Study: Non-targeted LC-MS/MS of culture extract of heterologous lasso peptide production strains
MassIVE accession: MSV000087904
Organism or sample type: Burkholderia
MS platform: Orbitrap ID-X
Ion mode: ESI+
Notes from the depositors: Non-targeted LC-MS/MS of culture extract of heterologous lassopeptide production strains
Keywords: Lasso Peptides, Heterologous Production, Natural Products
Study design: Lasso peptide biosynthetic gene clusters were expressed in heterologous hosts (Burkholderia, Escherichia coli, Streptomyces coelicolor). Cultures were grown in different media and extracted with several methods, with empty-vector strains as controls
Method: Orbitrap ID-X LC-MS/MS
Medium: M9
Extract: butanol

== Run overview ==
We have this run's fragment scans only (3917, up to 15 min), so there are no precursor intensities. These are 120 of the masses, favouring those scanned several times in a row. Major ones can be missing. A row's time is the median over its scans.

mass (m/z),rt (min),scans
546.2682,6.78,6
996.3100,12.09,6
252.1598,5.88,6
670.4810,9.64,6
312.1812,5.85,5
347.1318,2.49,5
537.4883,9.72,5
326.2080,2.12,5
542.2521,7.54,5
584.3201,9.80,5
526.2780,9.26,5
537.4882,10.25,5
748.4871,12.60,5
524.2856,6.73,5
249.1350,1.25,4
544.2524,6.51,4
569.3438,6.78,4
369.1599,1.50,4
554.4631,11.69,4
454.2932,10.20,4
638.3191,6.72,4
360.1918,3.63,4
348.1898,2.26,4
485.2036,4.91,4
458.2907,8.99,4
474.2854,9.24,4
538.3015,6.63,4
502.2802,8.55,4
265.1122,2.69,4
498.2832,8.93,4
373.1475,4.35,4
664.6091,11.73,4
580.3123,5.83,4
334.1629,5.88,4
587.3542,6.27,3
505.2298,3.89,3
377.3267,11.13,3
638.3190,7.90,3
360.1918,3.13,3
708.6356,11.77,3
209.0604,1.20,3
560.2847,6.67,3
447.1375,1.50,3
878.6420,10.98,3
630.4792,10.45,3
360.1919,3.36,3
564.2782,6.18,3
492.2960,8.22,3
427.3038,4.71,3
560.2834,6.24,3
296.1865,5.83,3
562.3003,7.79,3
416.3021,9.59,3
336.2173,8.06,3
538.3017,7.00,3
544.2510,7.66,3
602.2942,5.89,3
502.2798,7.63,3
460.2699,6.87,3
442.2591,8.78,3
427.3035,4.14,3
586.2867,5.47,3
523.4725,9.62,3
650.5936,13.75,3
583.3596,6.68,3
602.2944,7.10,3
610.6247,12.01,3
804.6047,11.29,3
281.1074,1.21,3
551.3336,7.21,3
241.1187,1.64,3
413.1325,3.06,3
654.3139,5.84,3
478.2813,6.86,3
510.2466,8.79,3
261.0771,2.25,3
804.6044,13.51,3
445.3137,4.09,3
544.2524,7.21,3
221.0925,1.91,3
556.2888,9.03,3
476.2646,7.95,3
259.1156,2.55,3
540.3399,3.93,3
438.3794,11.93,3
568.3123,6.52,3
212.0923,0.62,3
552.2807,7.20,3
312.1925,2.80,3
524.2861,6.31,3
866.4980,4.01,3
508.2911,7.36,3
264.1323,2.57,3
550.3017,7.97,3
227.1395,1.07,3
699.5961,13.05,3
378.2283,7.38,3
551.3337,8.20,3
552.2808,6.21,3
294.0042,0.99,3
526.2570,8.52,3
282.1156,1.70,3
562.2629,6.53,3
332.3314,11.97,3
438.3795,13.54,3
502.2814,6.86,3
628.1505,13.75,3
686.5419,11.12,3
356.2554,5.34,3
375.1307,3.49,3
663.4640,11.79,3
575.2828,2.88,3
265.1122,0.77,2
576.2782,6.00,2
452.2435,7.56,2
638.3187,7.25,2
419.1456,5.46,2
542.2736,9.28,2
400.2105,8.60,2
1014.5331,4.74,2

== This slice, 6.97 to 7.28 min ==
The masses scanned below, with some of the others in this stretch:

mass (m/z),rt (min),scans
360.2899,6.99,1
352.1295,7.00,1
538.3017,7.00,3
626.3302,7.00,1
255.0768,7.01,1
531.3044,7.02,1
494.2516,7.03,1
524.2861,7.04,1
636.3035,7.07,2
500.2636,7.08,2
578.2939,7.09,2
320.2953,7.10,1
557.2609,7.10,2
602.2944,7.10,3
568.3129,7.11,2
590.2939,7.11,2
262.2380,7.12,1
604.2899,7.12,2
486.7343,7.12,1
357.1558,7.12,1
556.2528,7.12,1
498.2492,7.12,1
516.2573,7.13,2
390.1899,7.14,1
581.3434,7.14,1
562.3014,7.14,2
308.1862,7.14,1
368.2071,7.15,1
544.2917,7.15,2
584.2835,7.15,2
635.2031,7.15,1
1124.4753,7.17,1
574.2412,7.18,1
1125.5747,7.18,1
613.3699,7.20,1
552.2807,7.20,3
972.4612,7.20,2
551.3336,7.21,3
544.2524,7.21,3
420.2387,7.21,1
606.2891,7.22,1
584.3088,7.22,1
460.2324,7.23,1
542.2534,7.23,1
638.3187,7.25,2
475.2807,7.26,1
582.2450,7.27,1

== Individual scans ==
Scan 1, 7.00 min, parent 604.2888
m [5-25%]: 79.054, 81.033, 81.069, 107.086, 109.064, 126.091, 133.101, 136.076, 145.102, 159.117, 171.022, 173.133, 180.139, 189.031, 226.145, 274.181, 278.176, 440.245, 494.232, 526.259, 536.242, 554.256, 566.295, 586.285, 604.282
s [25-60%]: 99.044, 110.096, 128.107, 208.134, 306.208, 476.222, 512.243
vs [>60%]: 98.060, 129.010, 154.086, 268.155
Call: Fragments with one fitting formula: 173.133 C13H17+, 159.117 C12H15+, 154.086 C8H12NO2+, 145.102 C11H13+, 136.076 C8H10NO+, 133.101 C10H13+, 128.107 C7H14NO+, 126.091 C7H12NO+, 110.096 C7H12N+, 107.086 C8H11+, 99.044 C5H7O2+, 98.060 C5H8NO+, 81.069 C6H9+, 81.033 C5H5O+, 79.054 C6H7+.

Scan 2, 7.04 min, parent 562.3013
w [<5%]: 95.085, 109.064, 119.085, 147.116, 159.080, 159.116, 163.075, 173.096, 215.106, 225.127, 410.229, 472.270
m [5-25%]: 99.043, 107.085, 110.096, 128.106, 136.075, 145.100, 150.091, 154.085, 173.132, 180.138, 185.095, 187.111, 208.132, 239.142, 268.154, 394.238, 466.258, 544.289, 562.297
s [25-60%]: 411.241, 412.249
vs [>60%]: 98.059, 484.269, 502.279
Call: Tentatively CC(=O)OCC1(O)CC(C=CC(C)=CCC2OC(C)C(NC(=O)C=CC(C)OC(C)=O)CC2C)OC(CC(=O)O)C1 or a related isomer (C30H45NO10, [M+H-H2O]+).
Peak formulas, by exact mass:
m/z 95.085 C7H11+
m/z 98.059 C5H8NO+
m/z 99.043 C5H7O2+
m/z 107.085 C8H11+
m/z 109.064 C7H9O+
m/z 110.096 C7H12N+
m/z 119.085 C9H11+
m/z 128.106 C7H14NO+
m/z 136.075 C8H10NO+
m/z 145.100 C11H13+
m/z 150.091 C9H12NO+
m/z 154.085 C8H12NO2+
m/z 159.116 C12H15+
m/z 163.075 C10H11O2+
m/z 173.096 C12H13O+
m/z 173.132 C13H17+
m/z 180.138 C11H18NO+
m/z 185.095 C13H13O+
m/z 187.111 C13H15O+
m/z 208.132 C12H18NO2+
m/z 215.106 C14H15O2+
m/z 225.127 C16H17O+
m/z 239.142 C17H19O+
m/z 268.154 C14H22NO4+
m/z 394.238 C25H32NO3+
m/z 411.241 C25H33NO4+•
m/z 412.249 C25H34NO4+
m/z 466.258 C28H36NO5+
m/z 472.270 C27H38NO6+
m/z 484.269 C28H38NO6+
m/z 502.279 C28H40NO7+
m/z 544.289 C30H42NO8+
m/z 562.297 C30H44NO9+ precursor

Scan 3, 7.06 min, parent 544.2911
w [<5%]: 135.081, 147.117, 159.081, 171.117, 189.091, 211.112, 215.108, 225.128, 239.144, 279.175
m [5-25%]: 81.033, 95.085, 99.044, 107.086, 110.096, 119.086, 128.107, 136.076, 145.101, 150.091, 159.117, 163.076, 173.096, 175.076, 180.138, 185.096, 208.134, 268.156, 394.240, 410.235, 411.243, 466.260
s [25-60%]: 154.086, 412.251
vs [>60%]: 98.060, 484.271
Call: Comes out with scan 2, and the two masses fit one molecule, C30H45NO10, as [M+H-H2O]+ there and [M+H-2H2O]+ here. The ion is then C30H42NO8+.
Peak formulas, by exact mass:
m/z 81.033 C5H5O+
m/z 95.085 C7H11+
m/z 98.060 C5H8NO+
m/z 99.044 C5H7O2+
m/z 107.086 C8H11+
m/z 110.096 C7H12N+
m/z 119.086 C9H11+
m/z 128.107 C7H14NO+
m/z 135.081 C9H11O+
m/z 136.076 C8H10NO+
m/z 145.101 C11H13+
m/z 150.091 C9H12NO+
m/z 154.086 C8H12NO2+
m/z 159.081 C11H11O+
m/z 159.117 C12H15+
m/z 163.076 C10H11O2+
m/z 171.117 C13H15+
m/z 173.096 C12H13O+
m/z 175.076 C11H11O2+
m/z 180.138 C11H18NO+
m/z 185.096 C13H13O+
m/z 208.134 C12H18NO2+
m/z 211.112 C15H15O+
m/z 215.108 C14H15O2+
m/z 225.128 C16H17O+
m/z 466.260 C28H36NO5+
m/z 484.271 C28H38NO6+

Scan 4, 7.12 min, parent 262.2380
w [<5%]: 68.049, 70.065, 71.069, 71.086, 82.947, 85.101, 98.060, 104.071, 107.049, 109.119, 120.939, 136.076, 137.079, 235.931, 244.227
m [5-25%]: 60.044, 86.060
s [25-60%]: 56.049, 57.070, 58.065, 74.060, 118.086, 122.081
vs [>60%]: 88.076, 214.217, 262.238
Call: The ion is C14H32NO3+.
Peak formulas, by exact mass:
m/z 56.049 C3H6N+
m/z 57.070 C4H9+
m/z 58.065 C3H8N+
m/z 60.044 C2H6NO+
m/z 68.049 C4H6N+
m/z 70.065 C4H8N+
m/z 71.086 C5H11+
m/z 74.060 C3H8NO+
m/z 86.060 C4H8NO+
m/z 88.076 C4H10NO+
m/z 104.071 C4H10NO2+
m/z 118.086 C5H12NO2+
m/z 122.081 C4H12NO3+
m/z 214.217 C13H28NO+
m/z 244.227 C14H30NO2+
m/z 262.238 C14H32NO3+ precursor

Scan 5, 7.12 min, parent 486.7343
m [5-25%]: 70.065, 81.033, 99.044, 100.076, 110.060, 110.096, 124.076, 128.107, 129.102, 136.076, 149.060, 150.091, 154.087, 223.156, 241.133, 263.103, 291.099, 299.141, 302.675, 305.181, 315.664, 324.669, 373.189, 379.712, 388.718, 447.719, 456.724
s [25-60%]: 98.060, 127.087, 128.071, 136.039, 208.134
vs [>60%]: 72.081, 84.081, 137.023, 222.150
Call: Fragments with one fitting formula: 154.087 C8H12NO2+, 136.076 C8H10NO+, 129.102 C6H13N2O+, 128.107 C7H14NO+, 128.071 C6H10NO2+, 127.087 C6H11N2O+, 124.076 C7H10NO+, 110.096 C7H12N+, 100.076 C5H10NO+, 99.044 C5H7O2+, 98.060 C5H8NO+, 84.081 C5H10N+, 81.033 C5H5O+, 72.081 C4H10N+, 70.065 C4H8N+. Often a marker: 84.081 (lysine or pipecolate immonium); isomers are possible.

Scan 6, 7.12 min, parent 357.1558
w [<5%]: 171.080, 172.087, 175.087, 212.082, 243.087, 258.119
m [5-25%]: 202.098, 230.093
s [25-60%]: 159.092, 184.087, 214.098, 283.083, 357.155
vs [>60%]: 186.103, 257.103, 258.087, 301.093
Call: Ion C18H21N4O4+, likely [M+H]+ of C18H20N4O4; structure open.
Peak formulas, by exact mass:
m/z 159.092 C10H11N2+
m/z 184.087 C11H10N3+
m/z 186.103 C11H12N3+
m/z 202.098 C11H12N3O+
m/z 214.098 C12H12N3O+
m/z 230.093 C12H12N3O2+
m/z 257.103 C13H13N4O2+
m/z 258.087 C13H12N3O3+
m/z 283.083 C14H11N4O3+
m/z 301.093 C14H13N4O4+
m/z 357.155 C18H21N4O4+ precursor
Candidates for C18H20N4O4 [M+H]+, with the chance of each:
CCCCOC(=O)Cn1c2nc(=O)[nH]c(=O)c-2nc2cc(C)c(C)cc21 (in silico): 0.14
something else: 0.86

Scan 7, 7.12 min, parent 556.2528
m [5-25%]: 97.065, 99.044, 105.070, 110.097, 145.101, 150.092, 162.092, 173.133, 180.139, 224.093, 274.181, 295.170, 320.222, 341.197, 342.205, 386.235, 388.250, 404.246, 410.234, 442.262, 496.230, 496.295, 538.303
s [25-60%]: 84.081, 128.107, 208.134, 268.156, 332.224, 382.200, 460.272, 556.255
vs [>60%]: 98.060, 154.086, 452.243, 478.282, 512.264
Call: Losses from the precursor: C2H4O2 to 496.230. Fragments with one fitting formula: 173.133 C13H17+, 154.086 C8H12NO2+, 150.092 C9H12NO+, 145.101 C11H13+, 128.107 C7H14NO+, 110.097 C7H12N+, 105.070 C8H9+, 99.044 C5H7O2+, 98.060 C5H8NO+, 97.065 C6H9O+, 84.081 C5H10N+. Often a marker: 84.081 (lysine or pipecolate immonium); isomers are possible.

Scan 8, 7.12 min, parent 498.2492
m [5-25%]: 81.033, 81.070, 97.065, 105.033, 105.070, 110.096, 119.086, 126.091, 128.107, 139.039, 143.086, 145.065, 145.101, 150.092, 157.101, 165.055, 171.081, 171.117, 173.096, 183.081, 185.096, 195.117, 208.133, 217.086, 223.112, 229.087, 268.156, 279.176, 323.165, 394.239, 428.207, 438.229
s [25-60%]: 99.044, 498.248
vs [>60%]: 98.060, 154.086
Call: Ion formula probably C26H37NNaO7+. Another ion of the same compound would help confirm this.
Peak formulas, by exact mass:
m/z 81.033 C5H5O+
m/z 81.070 C6H9+
m/z 97.065 C6H9O+
m/z 98.060 C5H8NO+
m/z 99.044 C5H7O2+
m/z 105.033 C7H5O+
m/z 105.070 C8H9+
m/z 110.096 C7H12N+
m/z 119.086 C9H11+
m/z 126.091 C7H12NO+
m/z 128.107 C7H14NO+
m/z 139.039 C7H7O3+
m/z 143.086 C11H11+
m/z 145.065 C10H9O+
m/z 145.101 C11H13+
m/z 150.092 C9H12NO+
m/z 154.086 C8H12NO2+
m/z 157.101 C12H13+
m/z 165.055 C9H9O3+
m/z 171.081 C12H11O+
m/z 171.117 C13H15+
m/z 173.096 C12H13O+
m/z 183.081 C13H11O+
m/z 185.096 C13H13O+
m/z 195.117 C15H15+
m/z 208.133 C12H18NO2+
m/z 217.086 C13H13O3+
m/z 223.112 C16H15O+
m/z 229.087 C14H13O3+
m/z 323.165 C21H23O3+
m/z 394.239 C25H32NO3+
m/z 428.207 C24H30NO6+
m/z 438.229 C26H32NO5+
m/z 498.248 C26H37NNaO7+ precursor

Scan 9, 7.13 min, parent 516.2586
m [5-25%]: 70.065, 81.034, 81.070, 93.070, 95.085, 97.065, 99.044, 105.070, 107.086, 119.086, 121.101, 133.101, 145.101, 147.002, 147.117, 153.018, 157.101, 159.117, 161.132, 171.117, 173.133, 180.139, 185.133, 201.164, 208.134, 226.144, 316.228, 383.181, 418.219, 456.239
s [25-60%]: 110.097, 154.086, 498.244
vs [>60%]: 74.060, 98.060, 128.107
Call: Ion formula probably C28H38NO8+. Another ion of the same compound would help confirm this.
Peak formulas, by exact mass:
m/z 70.065 C4H8N+
m/z 74.060 C3H8NO+
m/z 81.034 C5H5O+
m/z 81.070 C6H9+
m/z 93.070 C7H9+
m/z 95.085 C7H11+
m/z 97.065 C6H9O+
m/z 98.060 C5H8NO+
m/z 99.044 C5H7O2+
m/z 105.070 C8H9+
m/z 107.086 C8H11+
m/z 110.097 C7H12N+
m/z 119.086 C9H11+
m/z 121.101 C9H13+
m/z 128.107 C7H14NO+
m/z 133.101 C10H13+
m/z 145.101 C11H13+
m/z 147.117 C11H15+
m/z 153.018 C7H5O4+
m/z 154.086 C8H12NO2+
m/z 157.101 C12H13+
m/z 159.117 C12H15+
m/z 161.132 C12H17+
m/z 171.117 C13H15+
m/z 173.133 C13H17+
m/z 180.139 C11H18NO+
m/z 185.133 C14H17+
m/z 201.164 C15H21+
m/z 208.134 C12H18NO2+
m/z 226.144 C12H20NO3+
m/z 316.228 C20H30NO2+
m/z 456.239 C26H34NO6+

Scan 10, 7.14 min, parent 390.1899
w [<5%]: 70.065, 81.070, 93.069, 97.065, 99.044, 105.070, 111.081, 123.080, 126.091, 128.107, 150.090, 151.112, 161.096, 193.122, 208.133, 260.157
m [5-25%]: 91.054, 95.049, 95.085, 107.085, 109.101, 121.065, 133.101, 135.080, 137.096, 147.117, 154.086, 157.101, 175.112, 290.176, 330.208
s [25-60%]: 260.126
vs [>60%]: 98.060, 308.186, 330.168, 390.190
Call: Ion formula probably C21H28NO6+.
Peak formulas, by exact mass:
m/z 91.054 C7H7+
m/z 93.069 C7H9+
m/z 95.049 C6H7O+
m/z 95.085 C7H11+
m/z 98.060 C5H8NO+
m/z 99.044 C5H7O2+
m/z 105.070 C8H9+
m/z 107.085 C8H11+
m/z 109.101 C8H13+
m/z 121.065 C8H9O+
m/z 133.101 C10H13+
m/z 135.080 C9H11O+
m/z 137.096 C9H13O+
m/z 147.117 C11H15+
m/z 154.086 C8H12NO2+
m/z 157.101 C12H13+
m/z 161.096 C11H13O+
m/z 175.112 C12H15O+
m/z 193.122 C12H17O2+
m/z 290.176 C17H24NO3+
m/z 308.186 C17H26NO4+
m/z 390.190 C21H28NO6+ precursor

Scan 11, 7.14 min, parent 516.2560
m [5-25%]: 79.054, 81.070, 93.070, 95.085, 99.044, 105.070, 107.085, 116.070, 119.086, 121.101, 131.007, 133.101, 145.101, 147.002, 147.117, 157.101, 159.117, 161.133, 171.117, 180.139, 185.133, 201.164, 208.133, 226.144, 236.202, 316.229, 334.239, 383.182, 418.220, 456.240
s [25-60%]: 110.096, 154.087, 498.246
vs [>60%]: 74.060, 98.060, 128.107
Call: Losses from the precursor: H2O to 498.246. Candidate ion formulas, none certain: C23H38N3O10+ 0.76. If right, neutral C23H37N3O10, [M+H]+. Assuming C23H38N3O10+: fragments: 498.246 C23H36N3O9+, 383.182 C18H27N2O7+, 334.239 C20H32NO3+, 236.202 C15H26NO+, 226.144 C12H20NO3+, 208.133 C12H18NO2+, 201.164 C15H21+, 185.133 C14H17+, 180.139 C11H18NO+, 171.117 C13H15+, 161.133 C12H17+, 159.117 C12H15+, 157.101 C12H13+, 154.087 C8H12NO2+, 147.117 C11H15+, 145.101 C11H13+, 133.101 C10H13+, 128.107 C7H14NO+, 121.101 C9H13+, 119.086 C9H11+, 116.070 C5H10NO2+, 110.096 C7H12N+, 107.085 C8H11+, 105.070 C8H9+, 99.044 C5H7O2+, 98.060 C5H8NO+, 95.085 C7H11+, 93.070 C7H9+, 81.070 C6H9+, 79.054 C6H7+, 74.060 C3H8NO+.

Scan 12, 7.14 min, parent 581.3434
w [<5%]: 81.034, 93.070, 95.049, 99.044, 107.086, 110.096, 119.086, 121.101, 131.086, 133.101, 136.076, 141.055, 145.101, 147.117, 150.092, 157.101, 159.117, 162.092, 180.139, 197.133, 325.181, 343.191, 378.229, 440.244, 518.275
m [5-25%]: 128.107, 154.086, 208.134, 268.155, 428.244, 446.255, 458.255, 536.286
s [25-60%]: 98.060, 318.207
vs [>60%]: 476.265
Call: Fragments with one fitting formula: 154.086 C8H12NO2+, 128.107 C7H14NO+, 98.060 C5H8NO+.

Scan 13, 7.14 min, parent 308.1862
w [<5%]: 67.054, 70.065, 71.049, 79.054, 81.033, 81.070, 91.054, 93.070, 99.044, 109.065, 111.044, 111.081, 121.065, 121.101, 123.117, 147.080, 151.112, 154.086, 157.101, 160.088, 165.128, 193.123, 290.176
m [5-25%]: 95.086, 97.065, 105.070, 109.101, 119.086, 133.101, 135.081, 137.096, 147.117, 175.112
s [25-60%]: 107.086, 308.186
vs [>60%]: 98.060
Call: The ion is C17H26NO4+.
Peak formulas, by exact mass:
m/z 93.070 C7H9+
m/z 95.086 C7H11+
m/z 97.065 C6H9O+
m/z 98.060 C5H8NO+
m/z 105.070 C8H9+
m/z 107.086 C8H11+
m/z 109.101 C8H13+
m/z 119.086 C9H11+
m/z 123.117 C9H15+
m/z 133.101 C10H13+
m/z 135.081 C9H11O+
m/z 137.096 C9H13O+
m/z 147.117 C11H15+
m/z 157.101 C12H13+
m/z 175.112 C12H15O+
m/z 308.186 C17H26NO4+ precursor

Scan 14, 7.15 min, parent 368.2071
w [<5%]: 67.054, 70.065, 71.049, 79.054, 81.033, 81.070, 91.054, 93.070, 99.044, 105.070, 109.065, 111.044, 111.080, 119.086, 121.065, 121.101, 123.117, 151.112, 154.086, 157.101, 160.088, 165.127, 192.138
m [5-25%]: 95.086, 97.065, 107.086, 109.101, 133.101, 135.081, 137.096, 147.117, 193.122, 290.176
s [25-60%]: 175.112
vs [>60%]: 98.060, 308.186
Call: Ion C19H30NO6+, likely [M+H]+ of C19H29NO6; structure open.
Peak formulas, by exact mass:
m/z 95.086 C7H11+
m/z 97.065 C6H9O+
m/z 98.060 C5H8NO+
m/z 105.070 C8H9+
m/z 107.086 C8H11+
m/z 109.101 C8H13+
m/z 119.086 C9H11+
m/z 133.101 C10H13+
m/z 135.081 C9H11O+
m/z 137.096 C9H13O+
m/z 147.117 C11H15+
m/z 157.101 C12H13+
m/z 175.112 C12H15O+
m/z 193.122 C12H17O2+
m/z 290.176 C17H24NO3+
m/z 308.186 C17H26NO4+
Candidates for C19H29NO6 [M+H]+, with the chance of each:
CC(=O)OC(C)C=CC(=O)NC1CC(C)C(CC=C(C)C(=O)O)OC1C (in silico): 0.14
something else: 0.86

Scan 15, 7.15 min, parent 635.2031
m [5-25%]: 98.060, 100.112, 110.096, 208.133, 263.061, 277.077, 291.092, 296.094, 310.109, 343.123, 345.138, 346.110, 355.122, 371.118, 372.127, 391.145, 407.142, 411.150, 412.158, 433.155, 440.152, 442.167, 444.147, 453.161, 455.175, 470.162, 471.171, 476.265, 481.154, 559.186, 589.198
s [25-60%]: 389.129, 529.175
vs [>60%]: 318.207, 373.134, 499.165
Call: Losses from the precursor: CH2O2 to 589.198. Fragments with one fitting formula: 110.096 C7H12N+, 100.112 C6H14N+, 98.060 C5H8NO+. Candidate ion formulas, none certain: C36H31N2O9+ 0.39.

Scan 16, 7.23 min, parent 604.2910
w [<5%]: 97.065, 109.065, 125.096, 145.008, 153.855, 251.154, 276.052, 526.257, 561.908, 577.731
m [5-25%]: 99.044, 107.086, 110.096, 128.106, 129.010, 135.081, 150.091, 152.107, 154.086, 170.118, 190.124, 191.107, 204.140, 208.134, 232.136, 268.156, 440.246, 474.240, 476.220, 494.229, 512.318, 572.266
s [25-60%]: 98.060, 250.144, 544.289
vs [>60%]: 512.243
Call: Ion formula probably C30H45NNaO10+. What was isolated is the M+2 isotope of that ion.

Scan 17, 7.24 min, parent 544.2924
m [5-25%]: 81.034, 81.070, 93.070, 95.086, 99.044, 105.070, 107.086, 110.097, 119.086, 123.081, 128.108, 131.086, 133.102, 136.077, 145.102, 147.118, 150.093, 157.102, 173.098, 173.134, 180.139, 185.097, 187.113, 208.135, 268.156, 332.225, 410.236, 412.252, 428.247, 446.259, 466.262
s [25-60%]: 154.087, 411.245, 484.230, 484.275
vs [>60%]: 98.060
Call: This mass peaks at the same time as that of scan 2, and the two masses fit one molecule, C30H45NO10, as [M+H-H2O]+ there and [M+H-2H2O]+ here. So this ion is probably C30H42NO8+.

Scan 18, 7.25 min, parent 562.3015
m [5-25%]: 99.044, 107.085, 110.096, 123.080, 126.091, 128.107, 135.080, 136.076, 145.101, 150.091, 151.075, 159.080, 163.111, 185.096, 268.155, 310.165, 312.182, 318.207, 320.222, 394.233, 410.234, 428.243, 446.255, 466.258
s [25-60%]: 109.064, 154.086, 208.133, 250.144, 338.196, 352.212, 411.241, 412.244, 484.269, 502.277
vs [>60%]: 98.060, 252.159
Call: Ion C30H44NO9+, likely [M+H]+ of C30H43NO9; structure open.
Peak formulas, by exact mass:
m/z 98.060 C5H8NO+
m/z 99.044 C5H7O2+
m/z 107.085 C8H11+
m/z 109.064 C7H9O+
m/z 110.096 C7H12N+
m/z 123.080 C8H11O+
m/z 126.091 C7H12NO+
m/z 128.107 C7H14NO+
m/z 135.080 C9H11O+
m/z 136.076 C8H10NO+
m/z 145.101 C11H13+
m/z 150.091 C9H12NO+
m/z 151.075 C9H11O2+
m/z 154.086 C8H12NO2+
m/z 159.080 C11H11O+
m/z 163.111 C11H15O+
m/z 185.096 C13H13O+
m/z 208.133 C12H18NO2+
m/z 250.144 C14H20NO3+
m/z 252.159 C14H22NO3+
m/z 268.155 C14H22NO4+
m/z 310.165 C16H24NO5+
m/z 312.182 C16H26NO5+
m/z 318.207 C19H28NO3+
m/z 320.222 C19H30NO3+
m/z 338.196 C18H28NO5+
m/z 352.212 C19H30NO5+
m/z 410.234 C25H32NO4+
m/z 411.241 C25H33NO4+•
m/z 412.244 C22H36O7+•
m/z 428.243 C25H34NO5+
m/z 446.255 C25H36NO6+
m/z 466.258 C28H36NO5+
m/z 484.269 C28H38NO6+
m/z 502.277 C28H40NO7+

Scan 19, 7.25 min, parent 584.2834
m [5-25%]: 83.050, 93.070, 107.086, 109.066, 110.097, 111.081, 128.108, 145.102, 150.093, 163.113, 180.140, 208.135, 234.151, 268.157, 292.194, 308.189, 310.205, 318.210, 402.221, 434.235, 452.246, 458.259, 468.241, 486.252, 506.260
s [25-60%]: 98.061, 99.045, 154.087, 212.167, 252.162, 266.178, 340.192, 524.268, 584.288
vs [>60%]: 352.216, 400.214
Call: Elutes with scan 18, and the two masses fit one molecule, C30H43NO9, as [M+H]+ there and [M+Na]+ here. So this ion is probably C30H43NNaO9+.
Peak formulas, by exact mass:
m/z 83.050 C5H7O+
m/z 93.070 C7H9+
m/z 98.061 C5H8NO+
m/z 99.045 C5H7O2+
m/z 107.086 C8H11+
m/z 109.066 C7H9O+
m/z 110.097 C7H12N+
m/z 111.081 C7H11O+
m/z 128.108 C7H14NO+
m/z 340.192 C21H26NO3+
m/z 434.235 C18H37NNaO9+
m/z 584.288 C30H43NNaO9+ precursor

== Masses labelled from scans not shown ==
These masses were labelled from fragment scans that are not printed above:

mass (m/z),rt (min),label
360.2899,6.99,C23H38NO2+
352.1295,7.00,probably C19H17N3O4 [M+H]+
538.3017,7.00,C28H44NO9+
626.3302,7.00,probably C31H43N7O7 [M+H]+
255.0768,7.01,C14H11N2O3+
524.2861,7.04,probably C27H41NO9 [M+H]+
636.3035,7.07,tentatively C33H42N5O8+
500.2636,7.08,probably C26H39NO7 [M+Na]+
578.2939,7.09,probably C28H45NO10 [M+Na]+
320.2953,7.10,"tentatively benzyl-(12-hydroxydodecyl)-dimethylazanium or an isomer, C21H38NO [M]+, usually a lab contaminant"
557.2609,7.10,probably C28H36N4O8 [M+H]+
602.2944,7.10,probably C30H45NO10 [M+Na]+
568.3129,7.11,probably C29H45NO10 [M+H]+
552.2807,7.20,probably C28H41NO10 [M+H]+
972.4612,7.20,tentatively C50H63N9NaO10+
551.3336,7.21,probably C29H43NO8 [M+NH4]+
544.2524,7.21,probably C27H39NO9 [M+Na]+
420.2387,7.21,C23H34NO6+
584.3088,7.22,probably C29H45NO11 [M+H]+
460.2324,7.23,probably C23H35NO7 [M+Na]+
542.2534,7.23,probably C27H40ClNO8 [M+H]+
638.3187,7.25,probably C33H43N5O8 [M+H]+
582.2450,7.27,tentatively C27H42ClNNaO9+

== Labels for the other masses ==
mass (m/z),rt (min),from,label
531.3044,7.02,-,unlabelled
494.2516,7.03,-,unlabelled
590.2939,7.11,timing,probably [M+Na]+ of the molecule that gives 568.3129 (C29H45NO10)
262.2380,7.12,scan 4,C14H32NO3+
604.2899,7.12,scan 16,perhaps an isotope peak of C30H45NNaO10+
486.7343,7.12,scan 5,unlabelled
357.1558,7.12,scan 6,probably C18H20N4O4 [M+H]+
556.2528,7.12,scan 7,unlabelled
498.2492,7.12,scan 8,tentatively C26H37NNaO7+
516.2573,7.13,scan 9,tentatively C28H38NO8+
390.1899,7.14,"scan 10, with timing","tentatively C21H28NO6+, though it may just be [M+Na]+ of the molecule that gives 368.2071 (C19H29NO6)"
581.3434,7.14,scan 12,unlabelled
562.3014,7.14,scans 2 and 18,"tentatively CC(=O)OCC1(O)CC(C=CC(C)=CCC2OC(C)C(NC(=O)C=CC(C)OC(C)=O)CC2C)OC(CC(=O)O)C1 or an isomer, C30H45NO10 [M+H-H2O]+"
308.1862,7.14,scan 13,C17H26NO4+
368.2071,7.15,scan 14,probably C19H29NO6 [M+H]+
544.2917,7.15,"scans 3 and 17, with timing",probably [M+H-2H2O]+ of the molecule that gives 562.3014 (C30H45NO10)
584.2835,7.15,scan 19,probably C30H43NNaO9+
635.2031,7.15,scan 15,unlabelled
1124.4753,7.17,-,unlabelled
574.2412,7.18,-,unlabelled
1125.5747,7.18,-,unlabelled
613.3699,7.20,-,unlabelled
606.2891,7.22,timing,probably [M+Na]+ of the molecule that gives 584.3088 (C29H45NO11)
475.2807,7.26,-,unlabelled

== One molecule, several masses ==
- At 7.11 min, 2 masses probably come from one molecule, C29H45NO10: 568.3129 [M+H]+ and 590.2939 [M+Na]+.
- At 7.14 min, 2 masses probably come from one molecule, tentatively CC(=O)OCC1(O)CC(C=CC(C)=CCC2OC(C)C(NC(=O)C=CC(C)OC(C)=O)CC2C)OC(CC(=O)O)C1 or an isomer (C30H45NO10): 562.3014 [M+H-H2O]+ and 544.2917 [M+H-2H2O]+.
- At 7.22 min, 2 masses probably come from one molecule, C29H45NO11: 584.3088 [M+H]+ and 606.2891 [M+Na]+.